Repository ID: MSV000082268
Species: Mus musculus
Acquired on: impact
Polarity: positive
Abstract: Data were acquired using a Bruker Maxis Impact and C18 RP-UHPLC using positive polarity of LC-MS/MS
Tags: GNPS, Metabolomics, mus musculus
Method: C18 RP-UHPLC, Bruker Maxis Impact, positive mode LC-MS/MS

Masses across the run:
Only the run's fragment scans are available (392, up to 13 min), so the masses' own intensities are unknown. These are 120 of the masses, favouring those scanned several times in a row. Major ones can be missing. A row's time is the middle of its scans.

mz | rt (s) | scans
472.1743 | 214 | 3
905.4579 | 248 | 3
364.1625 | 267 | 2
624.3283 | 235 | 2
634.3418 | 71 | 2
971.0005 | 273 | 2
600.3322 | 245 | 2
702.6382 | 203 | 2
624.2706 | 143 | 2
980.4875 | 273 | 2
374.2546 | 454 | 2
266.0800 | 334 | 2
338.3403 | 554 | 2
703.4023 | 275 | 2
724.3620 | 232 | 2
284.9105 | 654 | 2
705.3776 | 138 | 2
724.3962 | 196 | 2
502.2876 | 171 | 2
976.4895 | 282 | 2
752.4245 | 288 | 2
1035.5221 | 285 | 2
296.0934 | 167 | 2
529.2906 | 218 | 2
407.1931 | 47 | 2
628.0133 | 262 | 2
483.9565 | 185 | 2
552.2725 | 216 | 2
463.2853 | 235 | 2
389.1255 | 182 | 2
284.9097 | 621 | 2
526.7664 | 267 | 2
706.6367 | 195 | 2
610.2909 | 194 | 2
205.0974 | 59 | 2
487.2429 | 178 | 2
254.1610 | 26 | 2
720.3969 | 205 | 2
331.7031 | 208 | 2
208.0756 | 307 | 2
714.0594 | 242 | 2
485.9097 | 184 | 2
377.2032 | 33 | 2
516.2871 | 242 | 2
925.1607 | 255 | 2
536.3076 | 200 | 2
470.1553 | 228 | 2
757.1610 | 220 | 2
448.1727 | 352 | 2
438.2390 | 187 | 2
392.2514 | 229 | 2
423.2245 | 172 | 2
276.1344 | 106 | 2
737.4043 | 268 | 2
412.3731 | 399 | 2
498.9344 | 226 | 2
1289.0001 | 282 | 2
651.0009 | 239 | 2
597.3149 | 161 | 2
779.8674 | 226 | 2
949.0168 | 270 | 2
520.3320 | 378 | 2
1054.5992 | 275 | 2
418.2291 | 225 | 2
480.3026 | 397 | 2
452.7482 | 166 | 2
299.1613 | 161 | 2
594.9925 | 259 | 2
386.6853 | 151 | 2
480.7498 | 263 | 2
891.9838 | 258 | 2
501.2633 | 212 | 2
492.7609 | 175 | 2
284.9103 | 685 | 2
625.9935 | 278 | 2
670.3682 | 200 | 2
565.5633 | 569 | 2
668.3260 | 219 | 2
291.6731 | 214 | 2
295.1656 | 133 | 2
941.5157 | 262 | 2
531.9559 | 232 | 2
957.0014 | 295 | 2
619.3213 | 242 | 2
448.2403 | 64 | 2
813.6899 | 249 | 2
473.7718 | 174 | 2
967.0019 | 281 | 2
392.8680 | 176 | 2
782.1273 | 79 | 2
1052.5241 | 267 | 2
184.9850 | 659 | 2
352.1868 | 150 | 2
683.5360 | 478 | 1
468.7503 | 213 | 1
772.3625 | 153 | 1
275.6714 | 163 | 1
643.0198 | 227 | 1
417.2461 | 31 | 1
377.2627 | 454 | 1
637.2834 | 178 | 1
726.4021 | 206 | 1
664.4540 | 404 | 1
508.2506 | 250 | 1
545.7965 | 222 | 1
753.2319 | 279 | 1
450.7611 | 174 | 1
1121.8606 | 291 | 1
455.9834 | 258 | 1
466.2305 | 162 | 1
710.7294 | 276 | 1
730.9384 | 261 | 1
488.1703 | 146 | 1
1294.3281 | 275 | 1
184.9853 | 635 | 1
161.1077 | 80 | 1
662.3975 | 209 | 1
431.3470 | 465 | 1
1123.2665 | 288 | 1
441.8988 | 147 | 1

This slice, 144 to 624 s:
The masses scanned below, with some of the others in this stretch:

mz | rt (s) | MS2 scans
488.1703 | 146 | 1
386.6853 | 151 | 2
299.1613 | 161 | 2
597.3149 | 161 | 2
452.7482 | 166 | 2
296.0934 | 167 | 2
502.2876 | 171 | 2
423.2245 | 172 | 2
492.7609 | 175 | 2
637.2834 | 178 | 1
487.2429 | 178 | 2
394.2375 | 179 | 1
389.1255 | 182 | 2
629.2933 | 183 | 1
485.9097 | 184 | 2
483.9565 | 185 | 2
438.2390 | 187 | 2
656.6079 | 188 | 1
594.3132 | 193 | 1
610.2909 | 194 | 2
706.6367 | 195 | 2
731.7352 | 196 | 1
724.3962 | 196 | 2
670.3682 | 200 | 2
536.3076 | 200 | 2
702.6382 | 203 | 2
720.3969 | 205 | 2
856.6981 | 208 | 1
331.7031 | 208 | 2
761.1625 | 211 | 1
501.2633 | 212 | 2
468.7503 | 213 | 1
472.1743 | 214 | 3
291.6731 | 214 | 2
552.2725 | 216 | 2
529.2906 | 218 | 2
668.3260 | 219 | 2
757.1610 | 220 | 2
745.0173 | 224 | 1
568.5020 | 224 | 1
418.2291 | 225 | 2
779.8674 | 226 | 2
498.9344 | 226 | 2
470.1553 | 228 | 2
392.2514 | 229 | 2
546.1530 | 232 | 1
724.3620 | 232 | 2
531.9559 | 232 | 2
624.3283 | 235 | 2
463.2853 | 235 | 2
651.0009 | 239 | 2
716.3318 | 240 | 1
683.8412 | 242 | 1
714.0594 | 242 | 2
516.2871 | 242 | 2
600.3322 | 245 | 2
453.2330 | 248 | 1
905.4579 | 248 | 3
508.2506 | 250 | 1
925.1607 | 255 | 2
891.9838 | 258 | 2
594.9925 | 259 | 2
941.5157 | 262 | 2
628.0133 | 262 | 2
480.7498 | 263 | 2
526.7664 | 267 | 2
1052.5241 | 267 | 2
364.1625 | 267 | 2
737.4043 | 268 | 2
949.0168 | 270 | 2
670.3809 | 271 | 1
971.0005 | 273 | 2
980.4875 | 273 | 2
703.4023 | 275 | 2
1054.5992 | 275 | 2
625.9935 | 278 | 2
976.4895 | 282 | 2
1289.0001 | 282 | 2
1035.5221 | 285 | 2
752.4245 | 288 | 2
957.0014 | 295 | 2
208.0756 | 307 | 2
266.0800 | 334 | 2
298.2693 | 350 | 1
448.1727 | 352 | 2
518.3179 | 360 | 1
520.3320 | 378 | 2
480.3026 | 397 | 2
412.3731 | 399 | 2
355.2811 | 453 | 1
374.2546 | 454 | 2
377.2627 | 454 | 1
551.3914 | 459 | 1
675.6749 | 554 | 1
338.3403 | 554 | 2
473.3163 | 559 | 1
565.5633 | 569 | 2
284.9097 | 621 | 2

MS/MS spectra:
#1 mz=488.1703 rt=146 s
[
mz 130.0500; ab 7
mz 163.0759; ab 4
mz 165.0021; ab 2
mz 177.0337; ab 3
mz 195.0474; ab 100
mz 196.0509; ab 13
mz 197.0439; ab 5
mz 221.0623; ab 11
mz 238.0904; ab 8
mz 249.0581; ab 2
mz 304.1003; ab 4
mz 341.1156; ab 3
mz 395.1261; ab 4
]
Tentative formulas, best first: C20H30N3O9S+, score 0.66. If right, neutral C20H29N3O9S, [M+H]+. Assuming C20H30N3O9S+: assigned ions: 395.1261 C18H23N2O6S+, 238.0904 C12H16NO2S+, 221.0623 C12H13O2S+, 197.0439 C9H9O5+, 195.0474 C10H11O2S+, 163.0759 C10H11O2+, 130.0500 C5H8NO3+.

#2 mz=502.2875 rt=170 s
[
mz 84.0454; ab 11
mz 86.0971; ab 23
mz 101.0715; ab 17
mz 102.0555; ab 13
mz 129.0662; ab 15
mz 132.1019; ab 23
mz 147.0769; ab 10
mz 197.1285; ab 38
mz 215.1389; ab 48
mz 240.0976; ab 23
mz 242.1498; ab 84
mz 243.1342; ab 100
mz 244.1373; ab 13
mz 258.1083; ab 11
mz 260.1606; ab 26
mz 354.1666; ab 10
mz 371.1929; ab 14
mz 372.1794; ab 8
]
Composition C22H40N5O8+; not identified further.
Annotated peaks:
  86.0971 C5H12N+
  101.0715 C4H9N2O+
  102.0555 C4H8NO2+
  129.0662 C5H9N2O2+
  132.1019 C6H14NO2+
  147.0769 C5H11N2O3+
  197.1285 C10H17N2O2+
  215.1389 C10H19N2O3+
  240.0976 C10H14N3O4+
  242.1498 C11H20N3O3+
  243.1342 C11H19N2O4+
  258.1083 C10H16N3O5+
  260.1606 C11H22N3O4+
  354.1666 C16H24N3O6+
  371.1929 C16H27N4O6+

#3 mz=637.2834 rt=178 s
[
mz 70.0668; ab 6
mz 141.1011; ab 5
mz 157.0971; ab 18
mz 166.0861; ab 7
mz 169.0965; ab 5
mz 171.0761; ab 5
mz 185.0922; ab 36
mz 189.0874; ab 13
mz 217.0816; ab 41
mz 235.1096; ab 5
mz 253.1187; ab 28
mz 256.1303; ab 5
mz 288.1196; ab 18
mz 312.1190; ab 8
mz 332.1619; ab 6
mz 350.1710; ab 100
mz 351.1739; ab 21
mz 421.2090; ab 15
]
Likely formula C28H40N6O11 ([M+H]+, ion C28H41N6O11+). Class: Polypeptides.
Ranked candidates for C28H40N6O11 [M+H]+:
  CC(NC(=O)C(CC(=O)O)NC(=O)C(N)C(C)O)C(=O)N1CCCC1C(=O)NC(CO)C(=O)NC(Cc1ccccc1)C(=O)O (in silico) 10%
  something else 90%
Annotated peaks:
  157.0971 C7H13N2O2+
  166.0861 C9H12NO2+
  169.0965 C8H13N2O2+
  171.0761 C7H11N2O3+
  185.0922 C8H13N2O3+
  217.0816 C8H13N2O5+
  288.1196 C11H18N3O6+
  312.1190 C13H18N3O6+
  350.1710 C17H24N3O5+
  421.2090 C20H29N4O6+

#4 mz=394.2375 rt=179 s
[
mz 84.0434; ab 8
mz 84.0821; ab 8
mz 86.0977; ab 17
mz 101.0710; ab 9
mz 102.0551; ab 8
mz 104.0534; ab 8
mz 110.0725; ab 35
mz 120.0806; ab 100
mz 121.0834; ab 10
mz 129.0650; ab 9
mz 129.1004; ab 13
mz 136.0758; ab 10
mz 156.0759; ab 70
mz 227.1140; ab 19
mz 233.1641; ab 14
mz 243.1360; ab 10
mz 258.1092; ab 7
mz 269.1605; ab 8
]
Ion formula probably C25H32NO3+.
Annotated peaks:
  102.0551 C4H8NO2+
  120.0806 C8H10N+
  136.0758 C8H10NO+

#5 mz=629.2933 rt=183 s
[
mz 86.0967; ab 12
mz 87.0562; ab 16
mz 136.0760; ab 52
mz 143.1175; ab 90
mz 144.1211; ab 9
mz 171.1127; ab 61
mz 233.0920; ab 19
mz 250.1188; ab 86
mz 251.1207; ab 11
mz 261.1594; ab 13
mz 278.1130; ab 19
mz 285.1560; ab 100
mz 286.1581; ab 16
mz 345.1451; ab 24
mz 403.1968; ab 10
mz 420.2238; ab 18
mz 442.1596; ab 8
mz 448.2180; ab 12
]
Likely formula C30H40N6O9 ([M+H]+, ion C30H41N6O9+). Class: Polypeptides.
Ranked candidates for C30H40N6O9 [M+H]+:
  CC(C)CC(NC(=O)CN)C(=O)NC(CC(N)=O)C(=O)NC(Cc1ccc(O)cc1)C(=O)NC(Cc1ccc(O)cc1)C(=O)O (in silico) 12%
  something else 88%
Annotated peaks:
  86.0967 C5H12N+
  87.0562 C3H7N2O+
  136.0760 C8H10NO+
  143.1175 C7H15N2O+
  171.1127 C8H15N2O2+
  233.0920 C12H13N2O3+
  250.1188 C12H16N3O3+
  261.1594 C15H21N2O2+
  278.1130 C13H16N3O4+
  285.1560 C12H21N4O4+
  448.2180 C21H30N5O6+

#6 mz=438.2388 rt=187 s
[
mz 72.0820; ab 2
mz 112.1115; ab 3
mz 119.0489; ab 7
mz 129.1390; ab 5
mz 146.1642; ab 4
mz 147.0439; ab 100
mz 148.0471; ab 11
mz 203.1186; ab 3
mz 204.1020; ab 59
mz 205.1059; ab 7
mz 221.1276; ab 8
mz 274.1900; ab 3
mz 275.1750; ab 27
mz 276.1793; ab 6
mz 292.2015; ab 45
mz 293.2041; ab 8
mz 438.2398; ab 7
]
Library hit: Dicoumaroyl Spermidine; C25H31N3O4; [M+H]+; O=C(C=Cc1ccc(O)cc1)NCCCCNCCCNC(=O)C=Cc1ccc(O)cc1. (Benzene and substituted derivatives).
Annotated peaks:
  119.0489 C8H7O+
  129.1390 C7H17N2+
  146.1642 C7H20N3+
  147.0439 C9H7O2+ coumaroyl acylium
  203.1186 C12H15N2O+
  204.1020 C12H14NO2+
  221.1276 C12H17N2O2+
  275.1750 C16H23N2O2+
  292.2015 C16H26N3O2+
  438.2398 C25H32N3O4+ precursor

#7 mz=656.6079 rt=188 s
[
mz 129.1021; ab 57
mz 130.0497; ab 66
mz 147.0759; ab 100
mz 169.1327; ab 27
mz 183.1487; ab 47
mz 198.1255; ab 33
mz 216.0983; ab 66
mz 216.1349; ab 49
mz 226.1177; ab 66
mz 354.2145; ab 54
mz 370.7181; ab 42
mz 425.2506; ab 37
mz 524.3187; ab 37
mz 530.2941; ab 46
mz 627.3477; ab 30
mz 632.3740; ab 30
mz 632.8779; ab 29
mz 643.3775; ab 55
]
By mass alone: 130.0497 C5H8NO3+, 129.1021 C6H13N2O+.

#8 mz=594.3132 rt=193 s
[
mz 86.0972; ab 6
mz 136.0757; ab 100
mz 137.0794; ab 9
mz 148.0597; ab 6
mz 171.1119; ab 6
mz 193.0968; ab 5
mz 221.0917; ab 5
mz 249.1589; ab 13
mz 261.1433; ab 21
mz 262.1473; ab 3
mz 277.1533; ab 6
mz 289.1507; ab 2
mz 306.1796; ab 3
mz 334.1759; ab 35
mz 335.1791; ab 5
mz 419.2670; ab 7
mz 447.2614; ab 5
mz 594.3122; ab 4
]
Likely formula C28H43N5O9 ([M+H]+, ion C28H44N5O9+). Class: Polypeptides.
Annotated peaks:
  86.0972 C5H12N+
  136.0757 C8H10NO+
  148.0597 C5H10NO4+
  171.1119 C8H15N2O2+
  193.0968 C10H13N2O2+
  221.0917 C11H13N2O3+
  249.1589 C14H21N2O2+
  334.1759 C17H24N3O4+
  594.3122 C28H44N5O9+ precursor

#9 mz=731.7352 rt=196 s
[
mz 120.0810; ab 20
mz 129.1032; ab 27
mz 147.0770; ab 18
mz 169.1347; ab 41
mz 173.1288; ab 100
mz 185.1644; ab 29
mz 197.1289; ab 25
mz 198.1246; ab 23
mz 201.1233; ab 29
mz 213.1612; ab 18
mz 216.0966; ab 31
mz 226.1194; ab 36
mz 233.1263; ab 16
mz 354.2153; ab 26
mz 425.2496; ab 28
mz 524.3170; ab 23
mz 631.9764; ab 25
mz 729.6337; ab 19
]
By mass alone: 173.1288 C8H17N2O2+, 120.0810 C8H10N+. Often a marker: 120.0810 (phenylalanine immonium); isomers are possible.

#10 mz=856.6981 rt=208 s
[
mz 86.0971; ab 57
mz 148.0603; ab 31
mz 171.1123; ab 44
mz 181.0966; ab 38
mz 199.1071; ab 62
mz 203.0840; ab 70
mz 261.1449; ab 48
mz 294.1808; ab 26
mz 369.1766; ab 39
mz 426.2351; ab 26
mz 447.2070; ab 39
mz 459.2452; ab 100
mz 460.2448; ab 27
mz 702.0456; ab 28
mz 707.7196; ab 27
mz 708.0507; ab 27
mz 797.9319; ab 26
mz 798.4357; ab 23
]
By mass alone: 171.1123 C8H15N2O2+, 148.0603 C5H10NO4+.

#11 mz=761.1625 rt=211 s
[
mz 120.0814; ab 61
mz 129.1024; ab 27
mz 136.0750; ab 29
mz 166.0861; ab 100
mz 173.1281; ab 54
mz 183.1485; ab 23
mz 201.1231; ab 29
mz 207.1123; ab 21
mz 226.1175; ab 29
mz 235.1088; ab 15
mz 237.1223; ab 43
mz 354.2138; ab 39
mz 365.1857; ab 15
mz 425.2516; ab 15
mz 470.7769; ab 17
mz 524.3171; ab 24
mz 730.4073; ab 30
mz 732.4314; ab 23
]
By mass alone: 173.1281 C8H17N2O2+, 129.1024 C6H13N2O+.

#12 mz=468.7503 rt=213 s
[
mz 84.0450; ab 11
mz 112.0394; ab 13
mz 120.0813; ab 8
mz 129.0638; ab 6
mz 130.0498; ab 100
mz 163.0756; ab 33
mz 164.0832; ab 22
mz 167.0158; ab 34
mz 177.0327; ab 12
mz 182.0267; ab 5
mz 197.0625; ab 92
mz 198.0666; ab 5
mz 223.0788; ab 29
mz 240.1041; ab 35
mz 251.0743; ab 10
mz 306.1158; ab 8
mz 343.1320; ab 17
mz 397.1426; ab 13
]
By mass alone: 130.0498 C5H8NO3+, 112.0394 C5H6NO2+.

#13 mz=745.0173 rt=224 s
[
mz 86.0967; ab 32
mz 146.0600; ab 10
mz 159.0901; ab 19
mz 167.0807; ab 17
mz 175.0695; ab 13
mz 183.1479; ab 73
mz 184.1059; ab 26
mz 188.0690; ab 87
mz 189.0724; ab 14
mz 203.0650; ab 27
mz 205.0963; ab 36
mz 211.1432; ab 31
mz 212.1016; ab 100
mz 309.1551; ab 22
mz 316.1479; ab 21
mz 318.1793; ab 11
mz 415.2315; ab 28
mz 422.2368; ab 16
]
By mass alone: 86.0967 C5H12N+. Often a marker: 86.0967 (leucine or isoleucine immonium); isomers are possible.

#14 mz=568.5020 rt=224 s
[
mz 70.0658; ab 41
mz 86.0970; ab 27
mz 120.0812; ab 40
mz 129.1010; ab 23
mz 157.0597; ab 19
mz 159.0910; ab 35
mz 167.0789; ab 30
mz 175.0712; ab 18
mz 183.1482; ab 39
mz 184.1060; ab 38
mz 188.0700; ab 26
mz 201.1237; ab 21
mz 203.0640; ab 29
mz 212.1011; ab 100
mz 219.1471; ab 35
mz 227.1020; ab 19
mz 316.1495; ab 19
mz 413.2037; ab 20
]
By mass alone: 120.0812 C8H10N+. Often a marker: 120.0812 (phenylalanine immonium); isomers are possible.

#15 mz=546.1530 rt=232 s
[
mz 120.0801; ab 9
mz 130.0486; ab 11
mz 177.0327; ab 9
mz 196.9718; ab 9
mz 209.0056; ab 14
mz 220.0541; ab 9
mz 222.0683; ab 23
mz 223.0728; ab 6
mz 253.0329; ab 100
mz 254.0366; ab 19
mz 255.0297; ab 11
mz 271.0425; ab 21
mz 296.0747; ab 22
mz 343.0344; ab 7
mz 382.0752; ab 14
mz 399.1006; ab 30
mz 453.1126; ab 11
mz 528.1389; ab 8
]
Formula C23H21F2N7O7 ([M+H]+), rings plus double bonds: 16. No structure assigned.
Annotated peaks:
  120.0801 C8H10N+
  382.0752 C18H10F2N5O3+
  453.1126 C21H15F2N6O4+

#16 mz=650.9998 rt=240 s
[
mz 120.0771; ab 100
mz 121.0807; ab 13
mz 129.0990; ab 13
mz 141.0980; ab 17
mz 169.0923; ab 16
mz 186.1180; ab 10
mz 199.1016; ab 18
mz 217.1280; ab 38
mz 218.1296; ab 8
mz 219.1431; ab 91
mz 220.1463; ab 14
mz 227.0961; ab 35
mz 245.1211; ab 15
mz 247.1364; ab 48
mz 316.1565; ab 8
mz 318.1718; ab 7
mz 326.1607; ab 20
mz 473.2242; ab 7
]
Formula only (level 4): C20H18BrFN8O9, [M+K]+.
Annotated peaks:
  120.0771 C3H10N3O2+
  316.1565 C19H18N5+
  326.1607 C15H18N8O+•

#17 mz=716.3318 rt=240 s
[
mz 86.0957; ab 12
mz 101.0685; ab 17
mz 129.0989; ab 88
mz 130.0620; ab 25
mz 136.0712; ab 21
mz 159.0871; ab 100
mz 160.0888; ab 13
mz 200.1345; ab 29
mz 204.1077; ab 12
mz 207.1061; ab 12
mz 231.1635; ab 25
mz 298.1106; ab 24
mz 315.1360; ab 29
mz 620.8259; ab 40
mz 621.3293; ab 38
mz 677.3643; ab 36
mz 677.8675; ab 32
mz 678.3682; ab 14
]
Ion formula probably C35H50N5O9S+. This ion alone may not settle the call.
Annotated peaks:
  86.0957 C5H12N+
  130.0620 C4H8N3O2+
  136.0712 C3H10N3O3+
  159.0871 C5H11N4O2+
  231.1635 C10H23N4S+
  298.1106 C14H20NO4S+
  621.3293 C34H45N4O7+

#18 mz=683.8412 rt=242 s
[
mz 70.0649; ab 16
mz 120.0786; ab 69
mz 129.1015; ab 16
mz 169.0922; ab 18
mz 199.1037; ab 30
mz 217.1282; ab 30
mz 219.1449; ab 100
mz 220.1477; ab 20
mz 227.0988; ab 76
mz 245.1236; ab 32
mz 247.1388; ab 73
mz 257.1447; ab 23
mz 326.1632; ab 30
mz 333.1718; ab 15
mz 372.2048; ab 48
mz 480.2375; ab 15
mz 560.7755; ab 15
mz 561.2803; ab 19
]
By mass alone: 70.0649 C4H8N+. Often a marker: 70.0649 (proline immonium); isomers are possible.

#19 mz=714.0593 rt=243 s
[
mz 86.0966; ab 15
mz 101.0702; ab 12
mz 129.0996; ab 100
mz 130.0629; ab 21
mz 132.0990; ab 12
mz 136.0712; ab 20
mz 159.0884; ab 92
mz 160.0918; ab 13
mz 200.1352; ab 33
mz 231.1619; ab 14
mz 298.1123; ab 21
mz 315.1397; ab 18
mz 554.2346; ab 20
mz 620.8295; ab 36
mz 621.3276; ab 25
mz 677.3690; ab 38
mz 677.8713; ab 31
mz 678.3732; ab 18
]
By mass alone: 86.0966 C5H12N+.

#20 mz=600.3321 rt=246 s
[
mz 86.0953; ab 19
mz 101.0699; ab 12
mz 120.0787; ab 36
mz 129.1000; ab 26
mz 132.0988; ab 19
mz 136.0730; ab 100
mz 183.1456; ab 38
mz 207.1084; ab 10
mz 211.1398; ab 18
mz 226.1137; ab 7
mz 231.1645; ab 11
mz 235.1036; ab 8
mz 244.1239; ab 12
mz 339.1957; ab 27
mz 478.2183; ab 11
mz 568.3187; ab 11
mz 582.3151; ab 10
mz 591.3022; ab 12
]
Not annotated.

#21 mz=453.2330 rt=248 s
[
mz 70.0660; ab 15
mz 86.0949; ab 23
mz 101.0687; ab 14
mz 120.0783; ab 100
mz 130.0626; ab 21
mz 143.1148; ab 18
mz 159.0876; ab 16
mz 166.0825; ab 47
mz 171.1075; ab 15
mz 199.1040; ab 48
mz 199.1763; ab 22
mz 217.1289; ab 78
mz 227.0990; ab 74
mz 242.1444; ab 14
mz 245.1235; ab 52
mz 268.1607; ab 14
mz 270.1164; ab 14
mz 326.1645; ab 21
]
No confident match or formula.

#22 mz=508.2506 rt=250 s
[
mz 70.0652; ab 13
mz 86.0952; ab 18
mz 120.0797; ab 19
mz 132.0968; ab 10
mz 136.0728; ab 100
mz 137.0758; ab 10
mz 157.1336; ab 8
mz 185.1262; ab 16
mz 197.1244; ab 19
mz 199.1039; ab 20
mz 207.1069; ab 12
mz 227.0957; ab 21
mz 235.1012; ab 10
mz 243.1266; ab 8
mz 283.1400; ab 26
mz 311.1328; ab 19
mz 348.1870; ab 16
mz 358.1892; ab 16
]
By mass alone: 157.1336 C8H17N2O+, 70.0652 C4H8N+.

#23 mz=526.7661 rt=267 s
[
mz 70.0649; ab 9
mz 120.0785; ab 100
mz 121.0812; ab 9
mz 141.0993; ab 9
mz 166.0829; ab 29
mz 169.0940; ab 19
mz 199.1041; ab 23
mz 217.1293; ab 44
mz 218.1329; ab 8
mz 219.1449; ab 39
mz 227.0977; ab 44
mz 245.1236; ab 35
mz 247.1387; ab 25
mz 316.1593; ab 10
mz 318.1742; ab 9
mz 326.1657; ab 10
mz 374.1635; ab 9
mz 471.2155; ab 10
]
By mass alone: 70.0649 C4H8N+.

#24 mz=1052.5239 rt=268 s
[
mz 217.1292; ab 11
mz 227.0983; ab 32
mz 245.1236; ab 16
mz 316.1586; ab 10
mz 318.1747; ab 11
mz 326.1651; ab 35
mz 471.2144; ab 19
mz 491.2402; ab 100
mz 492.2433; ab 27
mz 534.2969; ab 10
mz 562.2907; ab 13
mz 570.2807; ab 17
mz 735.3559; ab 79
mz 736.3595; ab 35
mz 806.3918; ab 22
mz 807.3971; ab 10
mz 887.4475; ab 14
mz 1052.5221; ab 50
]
Ion formula probably C52H87KNO14S2+. This ion alone may not settle the call.
Annotated peaks:
  227.0983 C11H17NO2S+•
  245.1236 C15H19NS+•
  318.1747 C21H27K+•
  326.1651 C19H27KO2+•
  1052.5221 C52H87KNO14S2+ precursor

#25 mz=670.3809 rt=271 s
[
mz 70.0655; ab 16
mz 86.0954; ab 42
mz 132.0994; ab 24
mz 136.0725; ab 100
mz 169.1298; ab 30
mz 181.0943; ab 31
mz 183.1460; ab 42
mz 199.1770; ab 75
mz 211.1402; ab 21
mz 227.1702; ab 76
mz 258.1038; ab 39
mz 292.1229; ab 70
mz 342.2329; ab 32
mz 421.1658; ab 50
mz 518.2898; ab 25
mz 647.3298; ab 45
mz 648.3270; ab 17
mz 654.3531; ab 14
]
Ion formula probably C34H56NO12+. This spectrum alone may not be enough to confirm it.

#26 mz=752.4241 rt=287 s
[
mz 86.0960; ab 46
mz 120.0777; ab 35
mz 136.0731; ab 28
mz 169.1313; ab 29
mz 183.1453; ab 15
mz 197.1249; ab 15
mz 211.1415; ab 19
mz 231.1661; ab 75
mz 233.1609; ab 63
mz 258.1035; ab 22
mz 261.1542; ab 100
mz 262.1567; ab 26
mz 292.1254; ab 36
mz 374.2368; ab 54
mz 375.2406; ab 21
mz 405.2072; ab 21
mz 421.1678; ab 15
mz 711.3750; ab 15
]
By mass alone: 86.0960 C5H12N+. Often a marker: 86.0960 (leucine or isoleucine immonium); isomers are possible.

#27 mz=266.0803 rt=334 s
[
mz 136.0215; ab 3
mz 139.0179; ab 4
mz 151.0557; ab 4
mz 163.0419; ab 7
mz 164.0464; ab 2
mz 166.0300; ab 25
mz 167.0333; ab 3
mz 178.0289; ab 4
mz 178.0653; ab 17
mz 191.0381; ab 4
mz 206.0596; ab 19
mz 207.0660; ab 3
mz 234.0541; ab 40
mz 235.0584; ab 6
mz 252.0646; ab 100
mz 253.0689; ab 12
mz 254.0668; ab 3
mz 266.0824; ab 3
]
Probably not a sample metabolite as such: calcium adduct ion, CaC10H19O4Na+.

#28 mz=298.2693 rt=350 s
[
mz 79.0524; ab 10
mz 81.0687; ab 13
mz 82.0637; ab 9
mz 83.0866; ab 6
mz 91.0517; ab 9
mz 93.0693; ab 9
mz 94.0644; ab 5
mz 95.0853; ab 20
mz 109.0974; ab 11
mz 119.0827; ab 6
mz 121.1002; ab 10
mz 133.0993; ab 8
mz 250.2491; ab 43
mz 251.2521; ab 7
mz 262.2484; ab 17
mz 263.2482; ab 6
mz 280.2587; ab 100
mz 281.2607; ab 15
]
Precursor loses H2O to 280.2587, 2 H2O to 262.2484. By mass alone: 95.0853 C7H11+.

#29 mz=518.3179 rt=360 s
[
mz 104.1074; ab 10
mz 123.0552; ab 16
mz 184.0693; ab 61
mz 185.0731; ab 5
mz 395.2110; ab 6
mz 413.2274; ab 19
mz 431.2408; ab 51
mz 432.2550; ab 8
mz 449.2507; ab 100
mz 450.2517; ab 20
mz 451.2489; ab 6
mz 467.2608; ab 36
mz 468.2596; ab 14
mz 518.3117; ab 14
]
Ion formula probably C22H48NO12+. This spectrum alone may not be enough to confirm it.

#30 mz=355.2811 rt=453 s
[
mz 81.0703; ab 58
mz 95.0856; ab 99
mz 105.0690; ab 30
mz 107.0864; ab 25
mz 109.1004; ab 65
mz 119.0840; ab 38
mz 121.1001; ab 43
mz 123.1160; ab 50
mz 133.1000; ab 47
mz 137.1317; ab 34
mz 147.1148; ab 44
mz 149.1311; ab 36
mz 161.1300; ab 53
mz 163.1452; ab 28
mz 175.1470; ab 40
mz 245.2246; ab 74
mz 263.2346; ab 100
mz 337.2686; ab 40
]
By mass alone: 95.0856 C7H11+, 81.0703 C6H9+.

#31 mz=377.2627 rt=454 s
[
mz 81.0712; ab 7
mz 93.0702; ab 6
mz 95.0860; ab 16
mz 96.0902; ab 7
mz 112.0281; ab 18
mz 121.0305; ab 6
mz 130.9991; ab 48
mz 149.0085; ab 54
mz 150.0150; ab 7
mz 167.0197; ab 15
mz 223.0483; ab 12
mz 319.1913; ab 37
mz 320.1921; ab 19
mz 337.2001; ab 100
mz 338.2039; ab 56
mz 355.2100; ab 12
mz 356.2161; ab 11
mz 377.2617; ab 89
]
By mass alone: 95.0860 C7H11+, 93.0702 C7H9+.

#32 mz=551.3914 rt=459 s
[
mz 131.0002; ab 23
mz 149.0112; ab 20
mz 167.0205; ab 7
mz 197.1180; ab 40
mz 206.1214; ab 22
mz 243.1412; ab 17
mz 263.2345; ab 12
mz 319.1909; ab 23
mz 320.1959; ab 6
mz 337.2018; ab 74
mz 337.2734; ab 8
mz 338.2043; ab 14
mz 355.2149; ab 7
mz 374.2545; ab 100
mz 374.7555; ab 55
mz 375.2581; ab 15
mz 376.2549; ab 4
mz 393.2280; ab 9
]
Ion formula probably C30H56NaO7+. This spectrum alone may not be enough to confirm it. Some main peaks are unassigned, so the spectrum may be mixed.

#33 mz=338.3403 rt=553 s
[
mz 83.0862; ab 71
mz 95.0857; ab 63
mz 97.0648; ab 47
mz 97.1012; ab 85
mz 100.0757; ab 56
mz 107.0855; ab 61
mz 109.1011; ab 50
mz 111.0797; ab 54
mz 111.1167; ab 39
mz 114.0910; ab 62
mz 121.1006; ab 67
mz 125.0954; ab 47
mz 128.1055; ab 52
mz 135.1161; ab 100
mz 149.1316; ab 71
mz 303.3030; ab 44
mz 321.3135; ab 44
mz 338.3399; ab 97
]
Likely formula C22H43NO ([M+H]+, ion C22H44NO+). Class: Fatty Acyls.
Annotated peaks:
  83.0862 C6H11+
  95.0857 C7H11+
  97.0648 C6H9O+
  97.1012 C7H13+
  100.0757 C5H10NO+
  107.0855 C8H11+
  109.1011 C8H13+
  111.0797 C7H11O+
  111.1167 C8H15+
  114.0910 C6H12NO+
  121.1006 C9H13+
  125.0954 C8H13O+
  135.1161 C10H15+
  149.1316 C11H17+
  338.3399 C22H44NO+ precursor

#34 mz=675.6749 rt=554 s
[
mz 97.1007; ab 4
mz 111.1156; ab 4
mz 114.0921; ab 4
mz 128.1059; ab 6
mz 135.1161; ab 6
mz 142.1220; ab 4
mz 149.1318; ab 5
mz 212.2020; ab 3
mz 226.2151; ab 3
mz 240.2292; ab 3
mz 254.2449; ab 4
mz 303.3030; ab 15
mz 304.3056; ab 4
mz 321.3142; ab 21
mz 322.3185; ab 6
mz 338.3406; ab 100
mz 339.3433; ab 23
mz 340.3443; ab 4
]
Comes out with scan 33, and together they fit one molecule, C22H43NO, as [M+H]+ there and [2M+H]+ here. The ion is then C44H87N2O2+.

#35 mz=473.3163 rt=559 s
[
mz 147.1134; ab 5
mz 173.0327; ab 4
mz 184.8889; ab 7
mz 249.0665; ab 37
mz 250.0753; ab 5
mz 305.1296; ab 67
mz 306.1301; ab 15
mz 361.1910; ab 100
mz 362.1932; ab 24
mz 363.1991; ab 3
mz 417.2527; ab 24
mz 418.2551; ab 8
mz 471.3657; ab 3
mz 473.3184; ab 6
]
Likely formula C29H45O3P ([M+H]+, ion C29H46O3P+).

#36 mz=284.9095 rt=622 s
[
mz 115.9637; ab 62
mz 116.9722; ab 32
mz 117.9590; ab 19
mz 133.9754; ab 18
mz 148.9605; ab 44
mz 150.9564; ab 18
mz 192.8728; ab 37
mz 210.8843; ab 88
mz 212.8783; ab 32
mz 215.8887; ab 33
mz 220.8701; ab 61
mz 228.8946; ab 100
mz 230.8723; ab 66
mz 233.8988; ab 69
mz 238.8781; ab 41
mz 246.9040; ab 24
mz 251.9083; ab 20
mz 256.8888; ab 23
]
Reads as inorganic or metal-containing ion.

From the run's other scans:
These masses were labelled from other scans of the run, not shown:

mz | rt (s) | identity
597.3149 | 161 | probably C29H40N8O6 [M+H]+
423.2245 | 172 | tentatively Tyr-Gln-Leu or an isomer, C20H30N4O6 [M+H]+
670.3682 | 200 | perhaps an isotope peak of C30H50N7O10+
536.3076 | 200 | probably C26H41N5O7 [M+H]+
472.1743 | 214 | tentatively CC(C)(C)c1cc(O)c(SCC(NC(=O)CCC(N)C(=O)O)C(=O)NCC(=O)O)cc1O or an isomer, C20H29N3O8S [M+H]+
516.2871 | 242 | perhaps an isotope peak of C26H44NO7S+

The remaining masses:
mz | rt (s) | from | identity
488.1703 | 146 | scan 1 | unknown
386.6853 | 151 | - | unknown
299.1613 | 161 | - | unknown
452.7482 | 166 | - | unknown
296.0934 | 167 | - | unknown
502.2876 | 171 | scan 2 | C22H40N5O8+
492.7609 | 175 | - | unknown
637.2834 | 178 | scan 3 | probably C28H40N6O11 [M+H]+
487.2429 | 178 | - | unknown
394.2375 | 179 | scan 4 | tentatively C25H32NO3+
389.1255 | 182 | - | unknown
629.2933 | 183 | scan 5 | probably C30H40N6O9 [M+H]+
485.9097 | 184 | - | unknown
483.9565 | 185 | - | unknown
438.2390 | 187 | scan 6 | putatively Dicoumaroyl Spermidine, C25H31N3O4 [M+H]+
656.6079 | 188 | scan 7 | unknown
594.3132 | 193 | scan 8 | probably C28H43N5O9 [M+H]+
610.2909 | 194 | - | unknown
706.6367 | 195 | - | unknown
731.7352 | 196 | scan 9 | unknown
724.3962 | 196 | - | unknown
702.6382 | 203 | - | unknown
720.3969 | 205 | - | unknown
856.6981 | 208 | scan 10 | unknown
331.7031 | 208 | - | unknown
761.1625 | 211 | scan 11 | unknown
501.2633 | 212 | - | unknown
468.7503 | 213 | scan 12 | unknown
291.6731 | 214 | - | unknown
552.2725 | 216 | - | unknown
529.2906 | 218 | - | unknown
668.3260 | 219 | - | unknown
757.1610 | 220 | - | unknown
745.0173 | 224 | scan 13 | unknown
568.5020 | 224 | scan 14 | unknown
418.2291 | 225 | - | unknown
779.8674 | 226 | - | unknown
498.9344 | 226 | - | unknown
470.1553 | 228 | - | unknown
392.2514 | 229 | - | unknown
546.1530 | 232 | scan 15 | probably C23H21F2N7O7 [M+H]+
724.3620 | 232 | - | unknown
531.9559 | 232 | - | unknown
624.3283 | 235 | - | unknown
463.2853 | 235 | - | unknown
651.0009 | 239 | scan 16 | probably C20H18BrFN8O9 [M+K]+
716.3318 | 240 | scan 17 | tentatively C35H50N5O9S+
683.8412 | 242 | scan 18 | unknown
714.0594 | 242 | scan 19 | unknown
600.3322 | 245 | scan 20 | unknown
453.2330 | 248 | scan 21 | unknown
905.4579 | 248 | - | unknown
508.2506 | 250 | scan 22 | unknown
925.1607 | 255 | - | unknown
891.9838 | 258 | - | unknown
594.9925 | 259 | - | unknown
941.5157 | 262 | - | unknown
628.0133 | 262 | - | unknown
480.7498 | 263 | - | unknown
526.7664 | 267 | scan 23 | unknown
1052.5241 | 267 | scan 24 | tentatively C52H87KNO14S2+
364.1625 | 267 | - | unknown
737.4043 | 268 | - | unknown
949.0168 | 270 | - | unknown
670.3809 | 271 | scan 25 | tentatively C34H56NO12+
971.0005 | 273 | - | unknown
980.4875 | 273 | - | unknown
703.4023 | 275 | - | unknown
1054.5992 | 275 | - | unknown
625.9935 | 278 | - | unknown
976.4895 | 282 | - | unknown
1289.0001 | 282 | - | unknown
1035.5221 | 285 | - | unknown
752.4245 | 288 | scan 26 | unknown
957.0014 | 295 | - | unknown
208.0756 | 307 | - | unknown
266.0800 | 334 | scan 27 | probably a calcium adduct ion
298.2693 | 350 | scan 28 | unknown
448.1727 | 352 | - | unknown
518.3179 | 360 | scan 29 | tentatively C22H48NO12+
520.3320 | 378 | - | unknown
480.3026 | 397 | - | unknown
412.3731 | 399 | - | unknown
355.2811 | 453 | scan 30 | unknown
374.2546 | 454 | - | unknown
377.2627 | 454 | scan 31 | unknown
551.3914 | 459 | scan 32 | tentatively C30H56NaO7+ (the spectrum may be mixed)
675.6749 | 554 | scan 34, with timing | probably [2M+H]+ of the molecule that gives 338.3403 (C22H43NO)
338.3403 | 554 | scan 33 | probably C22H43NO [M+H]+
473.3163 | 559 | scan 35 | probably C29H45O3P [M+H]+
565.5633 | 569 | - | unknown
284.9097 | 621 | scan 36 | probably an inorganic or metal-containing ion

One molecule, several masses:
- At 554 s, 2 masses probably come from one molecule, C22H43NO: 338.3403 [M+H]+ and 675.6749 [2M+H]+.